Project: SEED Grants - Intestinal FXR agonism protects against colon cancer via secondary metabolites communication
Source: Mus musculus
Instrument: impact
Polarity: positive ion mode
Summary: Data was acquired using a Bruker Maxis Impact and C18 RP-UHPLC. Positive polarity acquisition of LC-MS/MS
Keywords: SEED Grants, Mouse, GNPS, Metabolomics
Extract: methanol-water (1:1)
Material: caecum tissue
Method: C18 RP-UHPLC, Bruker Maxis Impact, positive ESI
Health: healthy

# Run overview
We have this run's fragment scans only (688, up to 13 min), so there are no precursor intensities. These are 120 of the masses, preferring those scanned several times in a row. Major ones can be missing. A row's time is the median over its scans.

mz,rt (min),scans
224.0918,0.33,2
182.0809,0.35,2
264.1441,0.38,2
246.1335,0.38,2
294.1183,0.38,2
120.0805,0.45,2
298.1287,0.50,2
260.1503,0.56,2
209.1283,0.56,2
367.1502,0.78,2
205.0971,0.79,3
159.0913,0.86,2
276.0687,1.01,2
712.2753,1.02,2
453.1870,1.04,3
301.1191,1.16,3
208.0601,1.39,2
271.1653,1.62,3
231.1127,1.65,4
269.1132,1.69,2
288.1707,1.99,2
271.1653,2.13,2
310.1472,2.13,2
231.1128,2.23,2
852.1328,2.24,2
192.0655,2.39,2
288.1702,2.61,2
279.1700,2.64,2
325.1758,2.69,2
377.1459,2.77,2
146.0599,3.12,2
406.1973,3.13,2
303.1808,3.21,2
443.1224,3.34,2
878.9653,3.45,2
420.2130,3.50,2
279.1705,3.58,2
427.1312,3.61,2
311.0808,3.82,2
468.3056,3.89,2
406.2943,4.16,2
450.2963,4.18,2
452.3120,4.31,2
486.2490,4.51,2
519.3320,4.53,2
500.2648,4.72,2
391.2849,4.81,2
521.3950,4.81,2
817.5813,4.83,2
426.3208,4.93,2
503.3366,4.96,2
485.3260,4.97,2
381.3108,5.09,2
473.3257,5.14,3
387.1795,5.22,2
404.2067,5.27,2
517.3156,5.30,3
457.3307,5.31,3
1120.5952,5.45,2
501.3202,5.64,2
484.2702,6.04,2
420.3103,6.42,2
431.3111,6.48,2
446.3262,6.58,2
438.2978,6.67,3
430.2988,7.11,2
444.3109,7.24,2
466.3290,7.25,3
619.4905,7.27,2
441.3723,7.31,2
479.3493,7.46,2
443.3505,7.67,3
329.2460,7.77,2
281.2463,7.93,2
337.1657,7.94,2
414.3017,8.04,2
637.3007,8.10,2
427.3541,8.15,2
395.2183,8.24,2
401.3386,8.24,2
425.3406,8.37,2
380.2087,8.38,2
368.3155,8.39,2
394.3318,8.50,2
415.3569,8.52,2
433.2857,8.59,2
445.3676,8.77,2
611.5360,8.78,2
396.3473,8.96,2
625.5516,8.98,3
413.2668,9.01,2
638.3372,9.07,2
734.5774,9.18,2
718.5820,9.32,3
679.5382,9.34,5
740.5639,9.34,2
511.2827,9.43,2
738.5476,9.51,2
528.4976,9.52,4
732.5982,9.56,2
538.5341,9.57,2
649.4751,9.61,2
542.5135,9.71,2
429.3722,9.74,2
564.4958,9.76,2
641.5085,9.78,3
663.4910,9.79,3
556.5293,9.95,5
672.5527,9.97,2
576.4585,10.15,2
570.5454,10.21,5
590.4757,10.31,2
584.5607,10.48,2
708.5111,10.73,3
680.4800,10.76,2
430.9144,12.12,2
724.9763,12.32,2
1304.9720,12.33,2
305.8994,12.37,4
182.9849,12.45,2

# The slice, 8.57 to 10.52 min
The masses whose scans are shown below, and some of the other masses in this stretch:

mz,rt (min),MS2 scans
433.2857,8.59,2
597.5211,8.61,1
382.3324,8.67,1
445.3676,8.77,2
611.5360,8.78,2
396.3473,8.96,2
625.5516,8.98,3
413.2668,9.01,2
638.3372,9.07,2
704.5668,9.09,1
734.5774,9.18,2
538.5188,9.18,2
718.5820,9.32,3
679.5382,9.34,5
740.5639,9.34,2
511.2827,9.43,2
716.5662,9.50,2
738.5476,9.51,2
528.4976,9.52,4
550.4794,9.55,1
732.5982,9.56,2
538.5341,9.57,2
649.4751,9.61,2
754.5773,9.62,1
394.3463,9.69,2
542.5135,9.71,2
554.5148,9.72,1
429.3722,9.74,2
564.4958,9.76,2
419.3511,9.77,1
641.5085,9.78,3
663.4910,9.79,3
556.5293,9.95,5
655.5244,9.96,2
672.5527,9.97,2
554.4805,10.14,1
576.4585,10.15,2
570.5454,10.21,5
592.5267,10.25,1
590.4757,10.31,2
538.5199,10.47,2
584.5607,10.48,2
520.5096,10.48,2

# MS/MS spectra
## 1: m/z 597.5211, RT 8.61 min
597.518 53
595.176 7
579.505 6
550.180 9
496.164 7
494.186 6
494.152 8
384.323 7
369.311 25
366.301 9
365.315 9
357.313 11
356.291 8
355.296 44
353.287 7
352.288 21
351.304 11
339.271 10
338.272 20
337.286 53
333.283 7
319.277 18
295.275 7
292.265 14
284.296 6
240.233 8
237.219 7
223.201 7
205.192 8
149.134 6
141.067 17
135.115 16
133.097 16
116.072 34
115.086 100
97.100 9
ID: Composition C35H69N2O5+; not identified further. This scan alone may not settle the call.

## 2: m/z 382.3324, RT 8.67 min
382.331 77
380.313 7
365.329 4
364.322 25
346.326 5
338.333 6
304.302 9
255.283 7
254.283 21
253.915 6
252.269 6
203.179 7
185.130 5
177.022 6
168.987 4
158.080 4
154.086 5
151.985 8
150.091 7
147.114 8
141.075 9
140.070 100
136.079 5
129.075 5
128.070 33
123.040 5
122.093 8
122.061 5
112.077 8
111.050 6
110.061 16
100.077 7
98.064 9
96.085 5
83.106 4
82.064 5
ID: Ion formula probably C23H44NO3+. Confidence 0.55.
Peak assignments:
82.064 = C5H8N+
128.070 = C6H10NO2+
140.070 = C7H10NO2+
150.091 = C9H12NO+
154.086 = C8H12NO2+
203.179 = C15H23+
252.269 = C17H34N+ loss of C6H10O3
254.283 = C17H36N+ loss of C6H8O3
364.322 = C23H42NO2+ loss of H2O
382.331 = C23H44NO3+ (precursor)

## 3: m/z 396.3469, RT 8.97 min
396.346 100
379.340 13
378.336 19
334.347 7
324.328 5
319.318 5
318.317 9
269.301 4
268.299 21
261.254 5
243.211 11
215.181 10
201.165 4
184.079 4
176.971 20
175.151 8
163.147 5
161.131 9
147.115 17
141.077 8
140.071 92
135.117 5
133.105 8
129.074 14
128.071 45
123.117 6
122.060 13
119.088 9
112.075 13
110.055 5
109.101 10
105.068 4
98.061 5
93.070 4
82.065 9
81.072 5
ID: Composition C24H46NO3+; not identified further. Confidence 0.98.
Peak assignments:
82.065 = C5H8N+
93.070 = C7H9+
109.101 = C8H13+
112.075 = C6H10NO+
122.060 = C7H8NO+
123.117 = C9H15+
128.071 = C6H10NO2+
135.117 = C10H15+
140.071 = C7H10NO2+
161.131 = C12H17+
163.147 = C12H19+
268.299 = C18H38N+ loss of C6H8O3
334.347 = C23H44N+ loss of CH2O3
378.336 = C24H44NO2+ loss of H2O
396.346 = C24H46NO3+ (precursor)

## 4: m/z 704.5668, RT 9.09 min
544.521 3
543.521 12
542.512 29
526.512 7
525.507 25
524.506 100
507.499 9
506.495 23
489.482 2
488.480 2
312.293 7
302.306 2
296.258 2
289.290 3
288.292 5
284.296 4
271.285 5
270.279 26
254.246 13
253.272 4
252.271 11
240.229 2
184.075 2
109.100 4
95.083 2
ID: Ion formula probably C39H78NO9+. This scan alone may not settle the call.

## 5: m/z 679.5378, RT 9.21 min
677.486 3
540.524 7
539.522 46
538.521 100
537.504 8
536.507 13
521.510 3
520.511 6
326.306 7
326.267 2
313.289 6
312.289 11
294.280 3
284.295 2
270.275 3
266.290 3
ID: Lipid PE-Cer 34:0;O3 (C36H75N2O7P, [M+H]+); chains and positions are not fixed. Confidence 0.94.
Peak assignments:
312.289 = C19H38NO2+
313.289 = C23H37+
326.306 = C20H40NO2+

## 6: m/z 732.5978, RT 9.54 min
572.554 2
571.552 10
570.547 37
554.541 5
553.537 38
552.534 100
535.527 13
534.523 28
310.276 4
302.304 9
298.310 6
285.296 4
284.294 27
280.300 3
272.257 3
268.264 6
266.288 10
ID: Likely formula C41H81NO9 ([M+H]+, ion C41H82NO9+). Confidence 0.98. Likely class: Sphingolipids.
Peak assignments:
284.294 = C18H38NO+
298.310 = C19H40NO+
302.304 = C18H40NO2+
534.523 = C35H68NO2+ loss of C6H14O7
552.534 = C35H70NO3+ loss of C6H12O6
570.547 = C35H72NO4+ loss of C6H10O5

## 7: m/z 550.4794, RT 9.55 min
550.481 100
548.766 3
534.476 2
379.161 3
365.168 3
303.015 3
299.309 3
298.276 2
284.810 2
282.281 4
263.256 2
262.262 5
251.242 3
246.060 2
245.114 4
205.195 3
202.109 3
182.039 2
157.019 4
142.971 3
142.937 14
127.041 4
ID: Ion formula probably C32H65NNaO4+. Another ion of the same compound would help confirm this.

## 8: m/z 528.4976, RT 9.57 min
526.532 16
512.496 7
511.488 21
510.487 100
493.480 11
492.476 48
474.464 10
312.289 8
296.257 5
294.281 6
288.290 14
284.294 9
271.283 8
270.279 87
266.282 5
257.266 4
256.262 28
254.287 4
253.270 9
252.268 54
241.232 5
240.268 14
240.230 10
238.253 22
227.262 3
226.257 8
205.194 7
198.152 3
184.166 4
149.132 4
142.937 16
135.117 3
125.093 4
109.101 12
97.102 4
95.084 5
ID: Likely formula C32H65NO4 ([M+H]+, ion C32H66NO4+). Confidence 0.96. Likely class: Sphingolipids.
Peak assignments:
95.084 = C7H11+
109.101 = C8H13+
205.194 = C15H25+
238.253 = C16H32N+
240.268 = C16H34N+
252.268 = C17H34N+
256.262 = C16H34NO+
270.279 = C17H36NO+
284.294 = C18H38NO+
288.290 = C17H38NO2+
312.289 = C19H38NO2+
474.464 = C32H60NO+ loss of 3 H2O
492.476 = C32H62NO2+ loss of 2 H2O
510.487 = C32H64NO3+ loss of H2O

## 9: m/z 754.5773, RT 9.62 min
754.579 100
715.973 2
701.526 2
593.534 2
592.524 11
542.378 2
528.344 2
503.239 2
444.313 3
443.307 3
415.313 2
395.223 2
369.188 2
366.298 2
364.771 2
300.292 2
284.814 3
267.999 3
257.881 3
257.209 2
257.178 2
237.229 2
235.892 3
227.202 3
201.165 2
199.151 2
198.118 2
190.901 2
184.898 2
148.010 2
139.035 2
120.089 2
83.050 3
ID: Elutes with scan 6, and the two masses fit one molecule, C41H81NO9, as [M+H]+ there and [M+Na]+ here. That would make the ion C41H81NNaO9+.

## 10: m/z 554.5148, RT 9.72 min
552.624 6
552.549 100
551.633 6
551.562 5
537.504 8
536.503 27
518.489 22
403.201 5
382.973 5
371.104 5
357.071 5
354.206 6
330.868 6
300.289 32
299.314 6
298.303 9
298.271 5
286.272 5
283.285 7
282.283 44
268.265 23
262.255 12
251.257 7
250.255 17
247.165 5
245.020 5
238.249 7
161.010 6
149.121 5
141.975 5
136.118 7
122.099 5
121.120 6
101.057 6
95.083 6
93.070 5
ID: Ion formula probably C34H68NO4+.

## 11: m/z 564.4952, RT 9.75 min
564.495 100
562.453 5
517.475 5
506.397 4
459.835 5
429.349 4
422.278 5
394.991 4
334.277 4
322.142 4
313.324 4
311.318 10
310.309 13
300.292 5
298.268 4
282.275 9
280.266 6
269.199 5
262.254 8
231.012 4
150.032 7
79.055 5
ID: Composition C33H67NNaO4+; not identified further. Another ion of the same compound would help confirm this.

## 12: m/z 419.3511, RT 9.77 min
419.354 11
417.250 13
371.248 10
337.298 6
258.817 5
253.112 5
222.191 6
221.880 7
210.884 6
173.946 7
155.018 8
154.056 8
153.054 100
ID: Ion formula probably C27H47O3+. Confidence 0.56.
Peak assignments:
153.054 = C8H9O3+
419.354 = C27H47O3+ (precursor)

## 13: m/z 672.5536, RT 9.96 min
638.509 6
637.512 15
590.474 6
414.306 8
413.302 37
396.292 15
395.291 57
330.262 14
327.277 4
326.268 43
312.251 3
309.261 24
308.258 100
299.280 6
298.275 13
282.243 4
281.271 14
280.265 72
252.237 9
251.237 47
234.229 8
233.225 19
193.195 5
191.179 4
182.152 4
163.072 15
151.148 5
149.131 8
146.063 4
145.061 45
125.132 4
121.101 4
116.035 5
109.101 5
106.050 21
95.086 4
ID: Likely formula C37H70N2O7 ([M+NH4]+, ion C37H74N3O7+). Confidence 0.99. Likely class: Carboxylic acids and derivatives.
Peak assignments:
106.050 = C3H8NO3+
109.101 = C8H13+
116.035 = C4H6NO3+
145.061 = C5H9N2O3+
149.131 = C11H17+
151.148 = C11H19+
163.072 = C5H11N2O4+
191.179 = C14H23+
193.195 = C14H25+
233.225 = C17H29+
251.237 = C17H31O+
298.275 = C18H36NO2+
308.258 = C19H34NO2+
326.268 = C19H36NO3+
330.262 = C18H36NO4+
413.302 = C22H41N2O5+
590.474 = C31H64N3O7+ loss of C6H10
637.512 = C37H69N2O6+ loss of H2O + NH3
638.509 = C36H68N3O6+
Ranked candidates for C37H70N2O7 [M+NH4]+:
CC(C)CCCCCCCCCCCC(=O)OC(CCCCCCCCCCCC(C)C)CC(=O)NCC(=O)NC(CO)C(=O)O 46%
NAGlySer 15:0/17:0, CCCCCCCCCCCCCCC(=O)OC(CCCCCCCC)CCCCCCCC(=O)NCC(=O)NC(CO)C(=O)O 8%
other 46%

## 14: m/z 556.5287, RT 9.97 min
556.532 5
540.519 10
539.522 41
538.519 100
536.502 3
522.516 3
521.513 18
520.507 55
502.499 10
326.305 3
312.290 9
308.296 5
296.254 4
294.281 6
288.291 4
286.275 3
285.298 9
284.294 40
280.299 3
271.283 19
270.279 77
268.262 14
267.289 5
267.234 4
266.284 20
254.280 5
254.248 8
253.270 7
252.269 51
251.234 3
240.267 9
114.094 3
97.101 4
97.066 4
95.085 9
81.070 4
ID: Likely formula C34H69NO4 ([M+H]+, ion C34H70NO4+). Confidence 0.98. Likely class: Sphingolipids.
Peak assignments:
95.085 = C7H11+
240.267 = C16H34N+
252.269 = C17H34N+
254.248 = C16H32NO+
266.284 = C18H36N+
268.262 = C17H34NO+
270.279 = C17H36NO+
284.294 = C18H38NO+
312.290 = C19H38NO2+
502.499 = C34H64NO+ loss of 3 H2O
520.507 = C34H66NO2+ loss of 2 H2O
538.519 = C34H68NO3+ loss of H2O
556.532 = C34H70NO4+ (precursor)

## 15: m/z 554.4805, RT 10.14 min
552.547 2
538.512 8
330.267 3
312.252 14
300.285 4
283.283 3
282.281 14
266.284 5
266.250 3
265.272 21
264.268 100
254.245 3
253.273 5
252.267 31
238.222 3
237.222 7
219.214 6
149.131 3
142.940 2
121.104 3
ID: Ion formula probably C33H64NO5+. This scan alone may not settle the call. Confidence 0.76.
Peak assignments:
237.222 = C16H29O+
252.267 = C17H34N+
264.268 = C18H34N+
266.284 = C18H36N+
312.252 = C18H34NO3+

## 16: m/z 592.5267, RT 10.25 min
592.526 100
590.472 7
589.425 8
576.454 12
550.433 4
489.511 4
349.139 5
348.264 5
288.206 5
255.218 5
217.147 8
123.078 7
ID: Composition C35H71NNaO4+; not identified further. Another ion of the same compound would help confirm this.

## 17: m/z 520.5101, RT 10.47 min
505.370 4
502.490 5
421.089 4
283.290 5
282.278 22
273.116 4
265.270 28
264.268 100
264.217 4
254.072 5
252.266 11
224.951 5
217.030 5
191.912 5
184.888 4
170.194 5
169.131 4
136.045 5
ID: Fragments are those of a ceramide. Mass fits Cer 18:1;O2/16:0, C34H67NO3, as [M+H-H2O]+. Double-bond positions are not determined.
Peak assignments:
264.268 = C18H34N+
282.278 = C18H36NO+

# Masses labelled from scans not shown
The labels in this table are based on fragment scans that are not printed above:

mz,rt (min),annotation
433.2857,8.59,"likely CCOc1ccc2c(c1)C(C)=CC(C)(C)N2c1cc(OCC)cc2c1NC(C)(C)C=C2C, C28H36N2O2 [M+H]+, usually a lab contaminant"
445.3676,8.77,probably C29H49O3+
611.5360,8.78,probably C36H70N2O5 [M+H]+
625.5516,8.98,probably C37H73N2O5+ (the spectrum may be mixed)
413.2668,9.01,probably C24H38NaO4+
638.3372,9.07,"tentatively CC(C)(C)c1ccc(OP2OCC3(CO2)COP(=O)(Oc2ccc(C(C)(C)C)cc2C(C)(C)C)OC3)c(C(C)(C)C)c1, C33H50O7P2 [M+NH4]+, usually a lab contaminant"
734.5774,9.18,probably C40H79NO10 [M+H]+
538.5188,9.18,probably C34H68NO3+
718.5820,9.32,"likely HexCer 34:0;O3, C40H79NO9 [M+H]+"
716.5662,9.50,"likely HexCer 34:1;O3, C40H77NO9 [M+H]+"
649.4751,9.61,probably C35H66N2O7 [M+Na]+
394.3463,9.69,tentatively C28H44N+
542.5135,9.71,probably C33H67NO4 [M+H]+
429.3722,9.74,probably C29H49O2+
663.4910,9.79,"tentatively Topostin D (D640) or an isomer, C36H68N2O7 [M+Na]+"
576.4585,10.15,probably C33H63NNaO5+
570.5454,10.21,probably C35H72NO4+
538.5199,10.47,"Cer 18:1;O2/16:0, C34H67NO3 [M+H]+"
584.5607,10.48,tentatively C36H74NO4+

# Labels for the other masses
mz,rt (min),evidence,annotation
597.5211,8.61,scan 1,probably C35H69N2O5+
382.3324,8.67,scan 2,tentatively C23H44NO3+
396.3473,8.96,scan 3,C24H46NO3+
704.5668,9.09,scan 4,tentatively C39H78NO9+
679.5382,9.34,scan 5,"PE-Cer 34:0;O3, C36H75N2O7P [M+H]+"
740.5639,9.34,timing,probably [M+Na]+ of the molecule that gives 718.5820 (likely HexCer 34:0;O3)
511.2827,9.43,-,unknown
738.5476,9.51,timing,probably [M+Na]+ of the molecule that gives 716.5662 (likely HexCer 34:1;O3)
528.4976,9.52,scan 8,probably C32H65NO4 [M+H]+
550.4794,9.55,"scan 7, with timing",probably [M+Na]+ of the molecule that gives 528.4976 (C32H65NO4)
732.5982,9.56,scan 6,probably C41H81NO9 [M+H]+
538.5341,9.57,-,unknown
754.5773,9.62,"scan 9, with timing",probably [M+Na]+ of the molecule that gives 732.5982 (C41H81NO9)
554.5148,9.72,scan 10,tentatively C34H68NO4+
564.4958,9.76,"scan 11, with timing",probably [M+Na]+ of the molecule that gives 542.5135 (C33H67NO4)
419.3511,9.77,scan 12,tentatively C27H47O3+
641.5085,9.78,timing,probably [M+H]+ of the molecule that gives 663.4910 (tentatively Topostin D (D640) or an isomer)
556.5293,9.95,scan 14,probably C34H69NO4 [M+H]+
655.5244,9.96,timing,probably [M+H]+ of the molecule that gives 672.5527 (C37H70N2O7)
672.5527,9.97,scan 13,probably C37H70N2O7 [M+NH4]+
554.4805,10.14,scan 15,tentatively C33H64NO5+
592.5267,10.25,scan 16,probably C35H71NNaO4+
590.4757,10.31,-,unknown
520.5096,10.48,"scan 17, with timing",probably [M+H-H2O]+ of the molecule that gives 538.5199 (Cer 18:1;O2/16:0)

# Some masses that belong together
- At 9.32 min, 2 masses probably come from one molecule, likely HexCer 34:0;O3 (C40H79NO9): 718.5820 [M+H]+ and 740.5639 [M+Na]+.
- At 9.50 min, 2 masses probably come from one molecule, likely HexCer 34:1;O3 (C40H77NO9): 716.5662 [M+H]+ and 738.5476 [M+Na]+.
- At 9.52 min, 2 masses probably come from one molecule, C32H65NO4: 528.4976 [M+H]+ and 550.4794 [M+Na]+.
- At 9.56 min, 2 masses probably come from one molecule, C41H81NO9: 732.5982 [M+H]+ and 754.5773 [M+Na]+.
- At 9.71 min, 2 masses probably come from one molecule, C33H67NO4: 542.5135 [M+H]+ and 564.4958 [M+Na]+.
- At 9.79 min, 2 masses probably come from one molecule, tentatively Topostin D (D640) or an isomer (C36H68N2O7): 663.4910 [M+Na]+ and 641.5085 [M+H]+.
- At 9.97 min, 2 masses probably come from one molecule, C37H70N2O7: 672.5527 [M+NH4]+ and 655.5244 [M+H]+.
- At 10.47 min, 2 masses probably come from one molecule, Cer 18:1;O2/16:0 (C34H67NO3): 538.5199 [M+H]+ and 520.5096 [M+H-H2O]+.